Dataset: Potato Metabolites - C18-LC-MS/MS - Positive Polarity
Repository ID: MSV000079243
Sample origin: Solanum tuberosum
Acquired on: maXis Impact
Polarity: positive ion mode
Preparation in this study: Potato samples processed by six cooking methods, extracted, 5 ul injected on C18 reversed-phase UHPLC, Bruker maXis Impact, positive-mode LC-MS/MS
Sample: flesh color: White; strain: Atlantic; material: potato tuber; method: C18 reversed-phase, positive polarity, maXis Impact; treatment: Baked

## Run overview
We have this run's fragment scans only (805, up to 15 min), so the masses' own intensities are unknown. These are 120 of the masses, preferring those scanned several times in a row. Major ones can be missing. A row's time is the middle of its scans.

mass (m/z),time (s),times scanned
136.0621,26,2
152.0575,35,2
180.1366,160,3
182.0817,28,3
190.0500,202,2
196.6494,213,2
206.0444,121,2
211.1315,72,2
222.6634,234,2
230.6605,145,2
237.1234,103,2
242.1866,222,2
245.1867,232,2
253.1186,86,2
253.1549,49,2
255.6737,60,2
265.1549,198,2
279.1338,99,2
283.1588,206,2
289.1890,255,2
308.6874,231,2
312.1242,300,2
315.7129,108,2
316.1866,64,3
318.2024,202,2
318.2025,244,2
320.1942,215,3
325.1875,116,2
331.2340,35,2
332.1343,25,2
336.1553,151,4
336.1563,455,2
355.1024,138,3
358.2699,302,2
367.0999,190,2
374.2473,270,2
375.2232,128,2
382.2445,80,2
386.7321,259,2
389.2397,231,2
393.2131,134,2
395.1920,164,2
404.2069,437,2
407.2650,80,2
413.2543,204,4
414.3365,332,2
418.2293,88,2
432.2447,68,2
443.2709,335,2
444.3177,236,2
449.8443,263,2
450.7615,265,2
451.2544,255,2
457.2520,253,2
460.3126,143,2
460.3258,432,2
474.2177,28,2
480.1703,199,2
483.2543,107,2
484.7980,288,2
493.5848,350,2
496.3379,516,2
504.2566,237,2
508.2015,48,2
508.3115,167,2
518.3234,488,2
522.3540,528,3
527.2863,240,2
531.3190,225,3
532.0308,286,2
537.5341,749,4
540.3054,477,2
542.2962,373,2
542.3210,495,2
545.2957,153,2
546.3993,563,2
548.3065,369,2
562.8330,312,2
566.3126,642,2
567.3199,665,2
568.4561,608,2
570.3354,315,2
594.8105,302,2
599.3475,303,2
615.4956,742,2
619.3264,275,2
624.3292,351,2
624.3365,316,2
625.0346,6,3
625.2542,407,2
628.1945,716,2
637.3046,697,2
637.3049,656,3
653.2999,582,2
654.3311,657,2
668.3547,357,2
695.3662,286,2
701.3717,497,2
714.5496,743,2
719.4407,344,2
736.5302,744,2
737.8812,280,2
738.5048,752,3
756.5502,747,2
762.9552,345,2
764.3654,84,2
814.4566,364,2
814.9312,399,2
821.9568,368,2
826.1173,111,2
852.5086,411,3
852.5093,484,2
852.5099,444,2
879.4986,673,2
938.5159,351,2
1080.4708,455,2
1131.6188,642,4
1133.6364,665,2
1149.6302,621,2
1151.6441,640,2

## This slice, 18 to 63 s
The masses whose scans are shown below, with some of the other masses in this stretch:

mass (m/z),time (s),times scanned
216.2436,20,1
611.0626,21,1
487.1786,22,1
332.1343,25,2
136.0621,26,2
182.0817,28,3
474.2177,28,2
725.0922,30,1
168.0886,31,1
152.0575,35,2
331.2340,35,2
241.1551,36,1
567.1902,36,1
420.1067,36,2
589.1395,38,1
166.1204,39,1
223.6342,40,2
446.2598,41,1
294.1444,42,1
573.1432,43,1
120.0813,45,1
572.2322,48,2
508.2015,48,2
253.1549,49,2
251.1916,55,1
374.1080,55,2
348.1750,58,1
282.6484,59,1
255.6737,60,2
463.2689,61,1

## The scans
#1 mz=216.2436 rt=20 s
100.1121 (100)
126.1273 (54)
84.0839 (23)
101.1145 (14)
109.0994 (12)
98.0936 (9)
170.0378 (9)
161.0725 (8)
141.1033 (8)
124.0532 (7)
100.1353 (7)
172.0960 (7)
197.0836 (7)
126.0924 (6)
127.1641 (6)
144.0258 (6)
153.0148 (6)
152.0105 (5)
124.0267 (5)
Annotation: Ion formula probably C12H30N3+. Some main peaks are unassigned, so the spectrum may be mixed.

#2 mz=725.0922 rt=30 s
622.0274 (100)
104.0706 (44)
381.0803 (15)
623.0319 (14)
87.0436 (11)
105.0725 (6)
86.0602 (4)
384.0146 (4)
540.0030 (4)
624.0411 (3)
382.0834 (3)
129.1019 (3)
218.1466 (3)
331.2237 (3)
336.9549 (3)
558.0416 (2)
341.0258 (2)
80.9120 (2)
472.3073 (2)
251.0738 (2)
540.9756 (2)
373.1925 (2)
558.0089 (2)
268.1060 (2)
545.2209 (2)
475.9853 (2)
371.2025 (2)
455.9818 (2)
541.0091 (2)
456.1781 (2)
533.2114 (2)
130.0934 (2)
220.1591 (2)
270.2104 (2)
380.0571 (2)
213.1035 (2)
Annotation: By mass alone: 104.0706 C4H10NO2+, 87.0436 C4H7O2+. No confident formula. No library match.

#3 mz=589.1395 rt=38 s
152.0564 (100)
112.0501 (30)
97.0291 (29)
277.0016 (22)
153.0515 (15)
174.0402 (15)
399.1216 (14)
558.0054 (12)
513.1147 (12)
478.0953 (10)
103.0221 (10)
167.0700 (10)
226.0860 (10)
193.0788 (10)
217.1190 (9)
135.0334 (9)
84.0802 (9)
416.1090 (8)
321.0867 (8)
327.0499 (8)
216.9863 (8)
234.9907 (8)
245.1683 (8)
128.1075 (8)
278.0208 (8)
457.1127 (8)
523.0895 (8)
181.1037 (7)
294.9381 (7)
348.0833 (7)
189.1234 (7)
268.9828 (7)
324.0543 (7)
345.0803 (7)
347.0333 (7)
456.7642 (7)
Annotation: C19H26N8O12P+; most likely C19H25N8O12P as [M+H]+. No structure assigned.
Peak formulas, by exact mass: 523.0895 C14H20N8O12P+ (C5H6 lost); 513.1147 C18H22N6O10P+ (CH4N2O2 lost); 189.1234 C8H17N2O3+; 128.1075 C7H14NO+; 112.0501 C4H6N3O+; 97.0291 C5H5O2+; 84.0802 C5H10N+

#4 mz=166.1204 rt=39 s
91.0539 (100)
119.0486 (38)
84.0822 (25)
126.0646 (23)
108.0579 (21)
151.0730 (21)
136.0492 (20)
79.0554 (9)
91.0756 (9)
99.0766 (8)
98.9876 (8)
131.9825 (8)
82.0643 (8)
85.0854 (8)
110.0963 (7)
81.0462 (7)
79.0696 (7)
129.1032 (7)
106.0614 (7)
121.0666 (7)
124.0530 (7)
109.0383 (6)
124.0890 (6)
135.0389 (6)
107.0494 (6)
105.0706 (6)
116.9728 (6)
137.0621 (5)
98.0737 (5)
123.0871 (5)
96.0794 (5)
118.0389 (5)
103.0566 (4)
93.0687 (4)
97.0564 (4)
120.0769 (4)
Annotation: By mass alone: 110.0963 C7H12N+, 91.0756 C4H11O2+, 84.0822 C5H10N+. No confident formula. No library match.

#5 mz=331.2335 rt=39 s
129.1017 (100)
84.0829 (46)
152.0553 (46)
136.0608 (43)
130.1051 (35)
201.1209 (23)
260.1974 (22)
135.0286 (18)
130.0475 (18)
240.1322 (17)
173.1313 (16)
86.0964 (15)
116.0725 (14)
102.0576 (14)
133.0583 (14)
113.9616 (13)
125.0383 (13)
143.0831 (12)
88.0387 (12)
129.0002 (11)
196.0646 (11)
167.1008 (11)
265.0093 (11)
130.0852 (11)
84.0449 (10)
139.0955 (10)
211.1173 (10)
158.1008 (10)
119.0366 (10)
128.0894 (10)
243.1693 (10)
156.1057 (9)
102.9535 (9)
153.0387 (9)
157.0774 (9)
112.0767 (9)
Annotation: C15H31N4O4+; most likely C15H30N4O4 as [M+H]+. No structure assigned. A better scan would help confirm this.
Peak formulas, by exact mass: 260.1974 C12H26N3O3+ (C3H5NO lost); 243.1693 C12H23N2O3+ (C3H8N2O lost); 173.1313 C13H17+; 157.0774 C10H9N2+; 136.0608 C4H10NO4+; 112.0767 C6H10NO+; 88.0387 C3H6NO2+; 86.0964 C5H12N+; 84.0449 C4H6NO+

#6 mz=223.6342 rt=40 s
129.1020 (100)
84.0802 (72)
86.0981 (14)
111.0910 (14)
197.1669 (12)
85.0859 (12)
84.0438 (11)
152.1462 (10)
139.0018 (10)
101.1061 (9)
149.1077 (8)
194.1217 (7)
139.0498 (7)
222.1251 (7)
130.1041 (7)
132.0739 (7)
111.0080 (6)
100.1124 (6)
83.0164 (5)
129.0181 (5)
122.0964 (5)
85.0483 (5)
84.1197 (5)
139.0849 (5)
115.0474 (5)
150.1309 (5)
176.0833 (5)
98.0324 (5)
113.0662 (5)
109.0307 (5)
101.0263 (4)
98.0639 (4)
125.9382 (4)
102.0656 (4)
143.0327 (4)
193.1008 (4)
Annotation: No confident formula. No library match.

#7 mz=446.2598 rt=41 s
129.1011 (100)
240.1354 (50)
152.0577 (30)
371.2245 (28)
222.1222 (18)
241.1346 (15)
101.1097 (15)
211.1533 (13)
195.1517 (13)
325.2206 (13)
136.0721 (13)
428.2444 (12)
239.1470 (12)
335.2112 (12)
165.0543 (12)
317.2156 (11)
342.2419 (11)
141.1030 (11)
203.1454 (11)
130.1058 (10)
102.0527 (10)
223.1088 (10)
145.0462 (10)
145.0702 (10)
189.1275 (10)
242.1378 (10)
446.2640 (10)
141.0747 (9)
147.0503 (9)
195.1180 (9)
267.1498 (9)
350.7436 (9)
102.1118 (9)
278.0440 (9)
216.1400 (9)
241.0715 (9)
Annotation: Losses from the precursor: C5H7NO3 to 317.2156. No confident formula. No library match.

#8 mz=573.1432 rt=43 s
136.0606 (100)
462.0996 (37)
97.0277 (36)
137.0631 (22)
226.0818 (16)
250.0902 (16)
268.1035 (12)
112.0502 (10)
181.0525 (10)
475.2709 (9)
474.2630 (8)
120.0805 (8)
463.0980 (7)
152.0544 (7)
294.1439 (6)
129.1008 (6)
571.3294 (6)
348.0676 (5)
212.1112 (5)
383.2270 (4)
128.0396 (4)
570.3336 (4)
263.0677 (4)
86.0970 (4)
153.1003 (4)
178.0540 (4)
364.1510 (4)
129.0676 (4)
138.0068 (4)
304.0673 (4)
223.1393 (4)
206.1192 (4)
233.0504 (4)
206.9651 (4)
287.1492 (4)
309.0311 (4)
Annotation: C19H26N8O11P+; most likely C19H25N8O11P as [M+H]+. No structure assigned. Likely class: Pyrimidine nucleotides.
Peak formulas, by exact mass: 112.0502 C4H6N3O+; 97.0277 C5H5O2+; 86.0970 C5H12N+
Candidates for C19H25N8O11P [M+H]+, with the chance of each: Nc1ccn(C2OC(COP(=O)(O)OC3C(CO)OC(n4cnc5c(N)ncnc54)C3O)C(O)C2O)c(=O)n1: 0.17; Nc1ccn(C2OC(COP(=O)(O)OC3C(O)C(CO)OC3n3cnc4c(N)ncnc43)C(O)C2O)c(=O)n1: 0.15; Nc1ccn(C2OC(CO)C(O)C2OP(=O)(O)OCC2OC(n3cnc4c(N)ncnc43)C(O)C2O)c(=O)n1: 0.13; CpA, Nc1ccn(C2OC(CO)C(OP(=O)(O)OCC3OC(n4cnc5c(N)ncnc54)C(O)C3O)C2O)c(=O)n1: 0.05; not listed: 0.50

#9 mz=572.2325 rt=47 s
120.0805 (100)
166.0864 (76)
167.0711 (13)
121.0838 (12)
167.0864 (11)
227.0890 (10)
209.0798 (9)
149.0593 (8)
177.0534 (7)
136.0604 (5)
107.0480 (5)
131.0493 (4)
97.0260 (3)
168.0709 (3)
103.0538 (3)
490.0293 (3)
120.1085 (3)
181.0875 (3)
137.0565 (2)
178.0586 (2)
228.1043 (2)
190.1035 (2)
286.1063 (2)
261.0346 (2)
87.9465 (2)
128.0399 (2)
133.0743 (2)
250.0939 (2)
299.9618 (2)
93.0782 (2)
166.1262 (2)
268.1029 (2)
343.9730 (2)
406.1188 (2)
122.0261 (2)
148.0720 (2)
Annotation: Ion formula probably C26H38NO13+.
Peak formulas, by exact mass: 209.0798 C11H13O4+; 177.0534 C10H9O3+; 167.0864 C13H11+; 167.0711 C9H11O3+; 166.0864 C9H12NO2+; 149.0593 C9H9O2+; 136.0604 C4H10NO4+; 131.0493 C9H7O+; 107.0480 C7H7O+

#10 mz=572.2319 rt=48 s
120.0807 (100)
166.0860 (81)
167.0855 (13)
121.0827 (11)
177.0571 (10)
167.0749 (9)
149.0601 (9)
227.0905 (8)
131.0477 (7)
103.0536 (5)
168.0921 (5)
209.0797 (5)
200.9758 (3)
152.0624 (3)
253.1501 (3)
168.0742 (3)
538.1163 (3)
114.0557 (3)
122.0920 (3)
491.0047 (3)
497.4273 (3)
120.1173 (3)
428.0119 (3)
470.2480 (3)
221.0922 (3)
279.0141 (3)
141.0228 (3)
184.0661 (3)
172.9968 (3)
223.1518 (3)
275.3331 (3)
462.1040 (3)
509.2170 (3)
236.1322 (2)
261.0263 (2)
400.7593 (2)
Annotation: C26H38NO13+; most likely C26H37NO13 as [M+H]+. No structure assigned.
Peak formulas, by exact mass: 227.0905 C11H15O5+; 209.0797 C11H13O4+; 167.0855 C13H11+; 166.0860 C9H12NO2+; 149.0601 C9H9O2+; 131.0477 C9H7O+; 103.0536 C8H7+

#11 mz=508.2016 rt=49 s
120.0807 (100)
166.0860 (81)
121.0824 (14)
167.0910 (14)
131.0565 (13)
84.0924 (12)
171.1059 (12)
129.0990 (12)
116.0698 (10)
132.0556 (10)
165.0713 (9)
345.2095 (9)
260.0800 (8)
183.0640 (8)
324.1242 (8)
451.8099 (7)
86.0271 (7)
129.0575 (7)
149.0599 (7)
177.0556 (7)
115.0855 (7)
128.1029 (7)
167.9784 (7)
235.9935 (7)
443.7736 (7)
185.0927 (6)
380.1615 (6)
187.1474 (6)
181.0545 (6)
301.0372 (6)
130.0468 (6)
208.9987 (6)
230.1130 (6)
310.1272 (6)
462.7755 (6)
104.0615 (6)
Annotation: By mass alone: 116.0698 C5H10NO2+, 115.0855 C5H11N2O+. No confident formula. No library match.

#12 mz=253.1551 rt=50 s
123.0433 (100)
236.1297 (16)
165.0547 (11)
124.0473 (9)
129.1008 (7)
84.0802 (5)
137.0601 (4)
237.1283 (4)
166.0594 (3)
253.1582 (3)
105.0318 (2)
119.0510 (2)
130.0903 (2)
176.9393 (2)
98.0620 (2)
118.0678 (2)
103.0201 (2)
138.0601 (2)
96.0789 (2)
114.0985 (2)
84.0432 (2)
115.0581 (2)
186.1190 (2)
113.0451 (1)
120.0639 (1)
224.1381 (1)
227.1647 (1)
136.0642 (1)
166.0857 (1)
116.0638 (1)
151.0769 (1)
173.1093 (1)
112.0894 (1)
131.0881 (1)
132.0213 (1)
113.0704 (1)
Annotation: [M+H]+ of C13H20N2O3, probably N-(4-aminobutyl)-3-(3,4-dihydroxyphenyl)propanimidic acid, NCCCCNC(=O)CCc1ccc(O)c(O)c1. Likely class: Phenols.
Peak formulas, by exact mass: 236.1297 C13H18NO3+ (NH3 lost); 165.0547 C9H9O3+ (*C(=O)CCc1ccc(O)c(O)c1); 137.0601 C8H9O2+ (*CCc1ccc(O)c(O)c1); 123.0433 C7H7O2+ (*Cc1ccc(O)c(O)c1); 84.0802 C5H10N+
Candidates for C13H20N2O3 [M+H]+, with the chance of each: N-(4-aminobutyl)-3-(3,4-dihydroxyphenyl)propanimidic acid, NCCCCNC(=O)CCc1ccc(O)c(O)c1: 0.70; not listed: 0.30

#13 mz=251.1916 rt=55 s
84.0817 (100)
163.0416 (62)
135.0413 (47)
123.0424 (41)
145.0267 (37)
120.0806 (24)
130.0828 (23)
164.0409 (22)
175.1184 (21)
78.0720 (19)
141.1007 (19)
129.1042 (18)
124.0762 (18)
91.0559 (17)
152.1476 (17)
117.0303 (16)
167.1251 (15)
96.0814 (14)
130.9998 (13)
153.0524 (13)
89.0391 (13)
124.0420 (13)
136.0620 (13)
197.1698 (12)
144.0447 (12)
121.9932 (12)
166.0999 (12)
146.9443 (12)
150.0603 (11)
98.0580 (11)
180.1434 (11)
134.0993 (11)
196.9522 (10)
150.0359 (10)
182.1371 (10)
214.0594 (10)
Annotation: No confident formula. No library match.

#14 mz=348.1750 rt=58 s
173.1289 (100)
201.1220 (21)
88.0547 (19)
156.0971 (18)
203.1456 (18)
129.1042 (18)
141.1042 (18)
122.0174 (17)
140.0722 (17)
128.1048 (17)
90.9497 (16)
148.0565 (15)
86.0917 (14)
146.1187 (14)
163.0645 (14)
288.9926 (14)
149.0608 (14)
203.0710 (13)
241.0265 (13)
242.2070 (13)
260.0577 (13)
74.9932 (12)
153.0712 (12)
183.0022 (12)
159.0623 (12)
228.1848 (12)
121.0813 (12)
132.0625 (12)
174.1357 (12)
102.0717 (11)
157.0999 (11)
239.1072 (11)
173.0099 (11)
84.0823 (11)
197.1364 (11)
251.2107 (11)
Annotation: Ion formula probably C14H26N3O7+. The call may need more than this one scan.

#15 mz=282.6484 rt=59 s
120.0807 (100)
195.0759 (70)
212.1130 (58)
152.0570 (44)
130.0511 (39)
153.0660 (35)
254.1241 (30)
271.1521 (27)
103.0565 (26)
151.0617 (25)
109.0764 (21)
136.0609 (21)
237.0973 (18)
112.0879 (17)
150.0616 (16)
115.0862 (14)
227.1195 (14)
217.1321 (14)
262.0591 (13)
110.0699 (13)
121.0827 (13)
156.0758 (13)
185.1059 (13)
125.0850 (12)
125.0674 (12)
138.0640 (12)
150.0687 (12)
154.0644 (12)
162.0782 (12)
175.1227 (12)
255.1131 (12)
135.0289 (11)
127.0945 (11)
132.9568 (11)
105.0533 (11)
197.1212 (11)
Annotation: No confident formula. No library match.

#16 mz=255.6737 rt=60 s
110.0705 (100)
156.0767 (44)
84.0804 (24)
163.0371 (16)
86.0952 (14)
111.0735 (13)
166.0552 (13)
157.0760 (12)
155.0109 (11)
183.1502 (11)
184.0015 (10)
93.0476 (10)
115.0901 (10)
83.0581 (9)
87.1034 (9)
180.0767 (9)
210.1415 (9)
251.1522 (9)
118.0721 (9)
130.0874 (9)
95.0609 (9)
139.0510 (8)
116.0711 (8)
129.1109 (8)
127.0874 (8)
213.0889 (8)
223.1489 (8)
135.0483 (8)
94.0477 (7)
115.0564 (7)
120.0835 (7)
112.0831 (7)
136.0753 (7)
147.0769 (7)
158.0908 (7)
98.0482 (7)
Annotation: No confident formula. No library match.

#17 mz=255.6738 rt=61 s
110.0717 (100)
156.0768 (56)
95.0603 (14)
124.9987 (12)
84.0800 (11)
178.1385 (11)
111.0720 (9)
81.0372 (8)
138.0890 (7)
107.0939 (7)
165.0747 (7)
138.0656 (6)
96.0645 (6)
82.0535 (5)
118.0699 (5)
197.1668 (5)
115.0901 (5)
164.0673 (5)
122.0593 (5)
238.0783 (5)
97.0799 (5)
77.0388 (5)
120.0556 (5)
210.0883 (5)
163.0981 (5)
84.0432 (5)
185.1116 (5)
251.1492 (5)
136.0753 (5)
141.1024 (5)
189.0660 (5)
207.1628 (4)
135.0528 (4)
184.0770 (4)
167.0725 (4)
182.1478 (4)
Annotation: No confident formula. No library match.

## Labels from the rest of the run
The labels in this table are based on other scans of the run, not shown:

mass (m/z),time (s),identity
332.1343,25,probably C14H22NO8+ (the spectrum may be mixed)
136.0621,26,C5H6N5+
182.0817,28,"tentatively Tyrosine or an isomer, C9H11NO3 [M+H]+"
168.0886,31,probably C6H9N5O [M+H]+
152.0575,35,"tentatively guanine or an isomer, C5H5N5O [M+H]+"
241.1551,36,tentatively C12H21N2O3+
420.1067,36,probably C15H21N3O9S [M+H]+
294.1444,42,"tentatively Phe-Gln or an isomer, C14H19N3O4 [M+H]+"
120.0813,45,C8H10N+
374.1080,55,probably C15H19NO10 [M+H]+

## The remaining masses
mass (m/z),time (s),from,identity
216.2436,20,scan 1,tentatively C12H30N3+ (the spectrum may be mixed)
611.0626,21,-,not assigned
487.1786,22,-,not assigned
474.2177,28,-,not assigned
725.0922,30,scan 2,not assigned
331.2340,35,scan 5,probably C15H30N4O4 [M+H]+
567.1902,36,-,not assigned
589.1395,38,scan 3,probably C19H25N8O12P [M+H]+
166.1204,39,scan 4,not assigned
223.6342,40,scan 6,not assigned
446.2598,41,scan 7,not assigned
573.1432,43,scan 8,probably C19H25N8O11P [M+H]+
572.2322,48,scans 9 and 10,probably C26H37NO13 [M+H]+
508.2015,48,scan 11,not assigned
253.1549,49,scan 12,"likely N-(4-aminobutyl)-3-(3,4-dihydroxyphenyl)propanimidic acid, C13H20N2O3 [M+H]+"
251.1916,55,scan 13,not assigned
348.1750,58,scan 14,tentatively C14H26N3O7+
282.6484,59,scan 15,not assigned
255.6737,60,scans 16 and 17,not assigned
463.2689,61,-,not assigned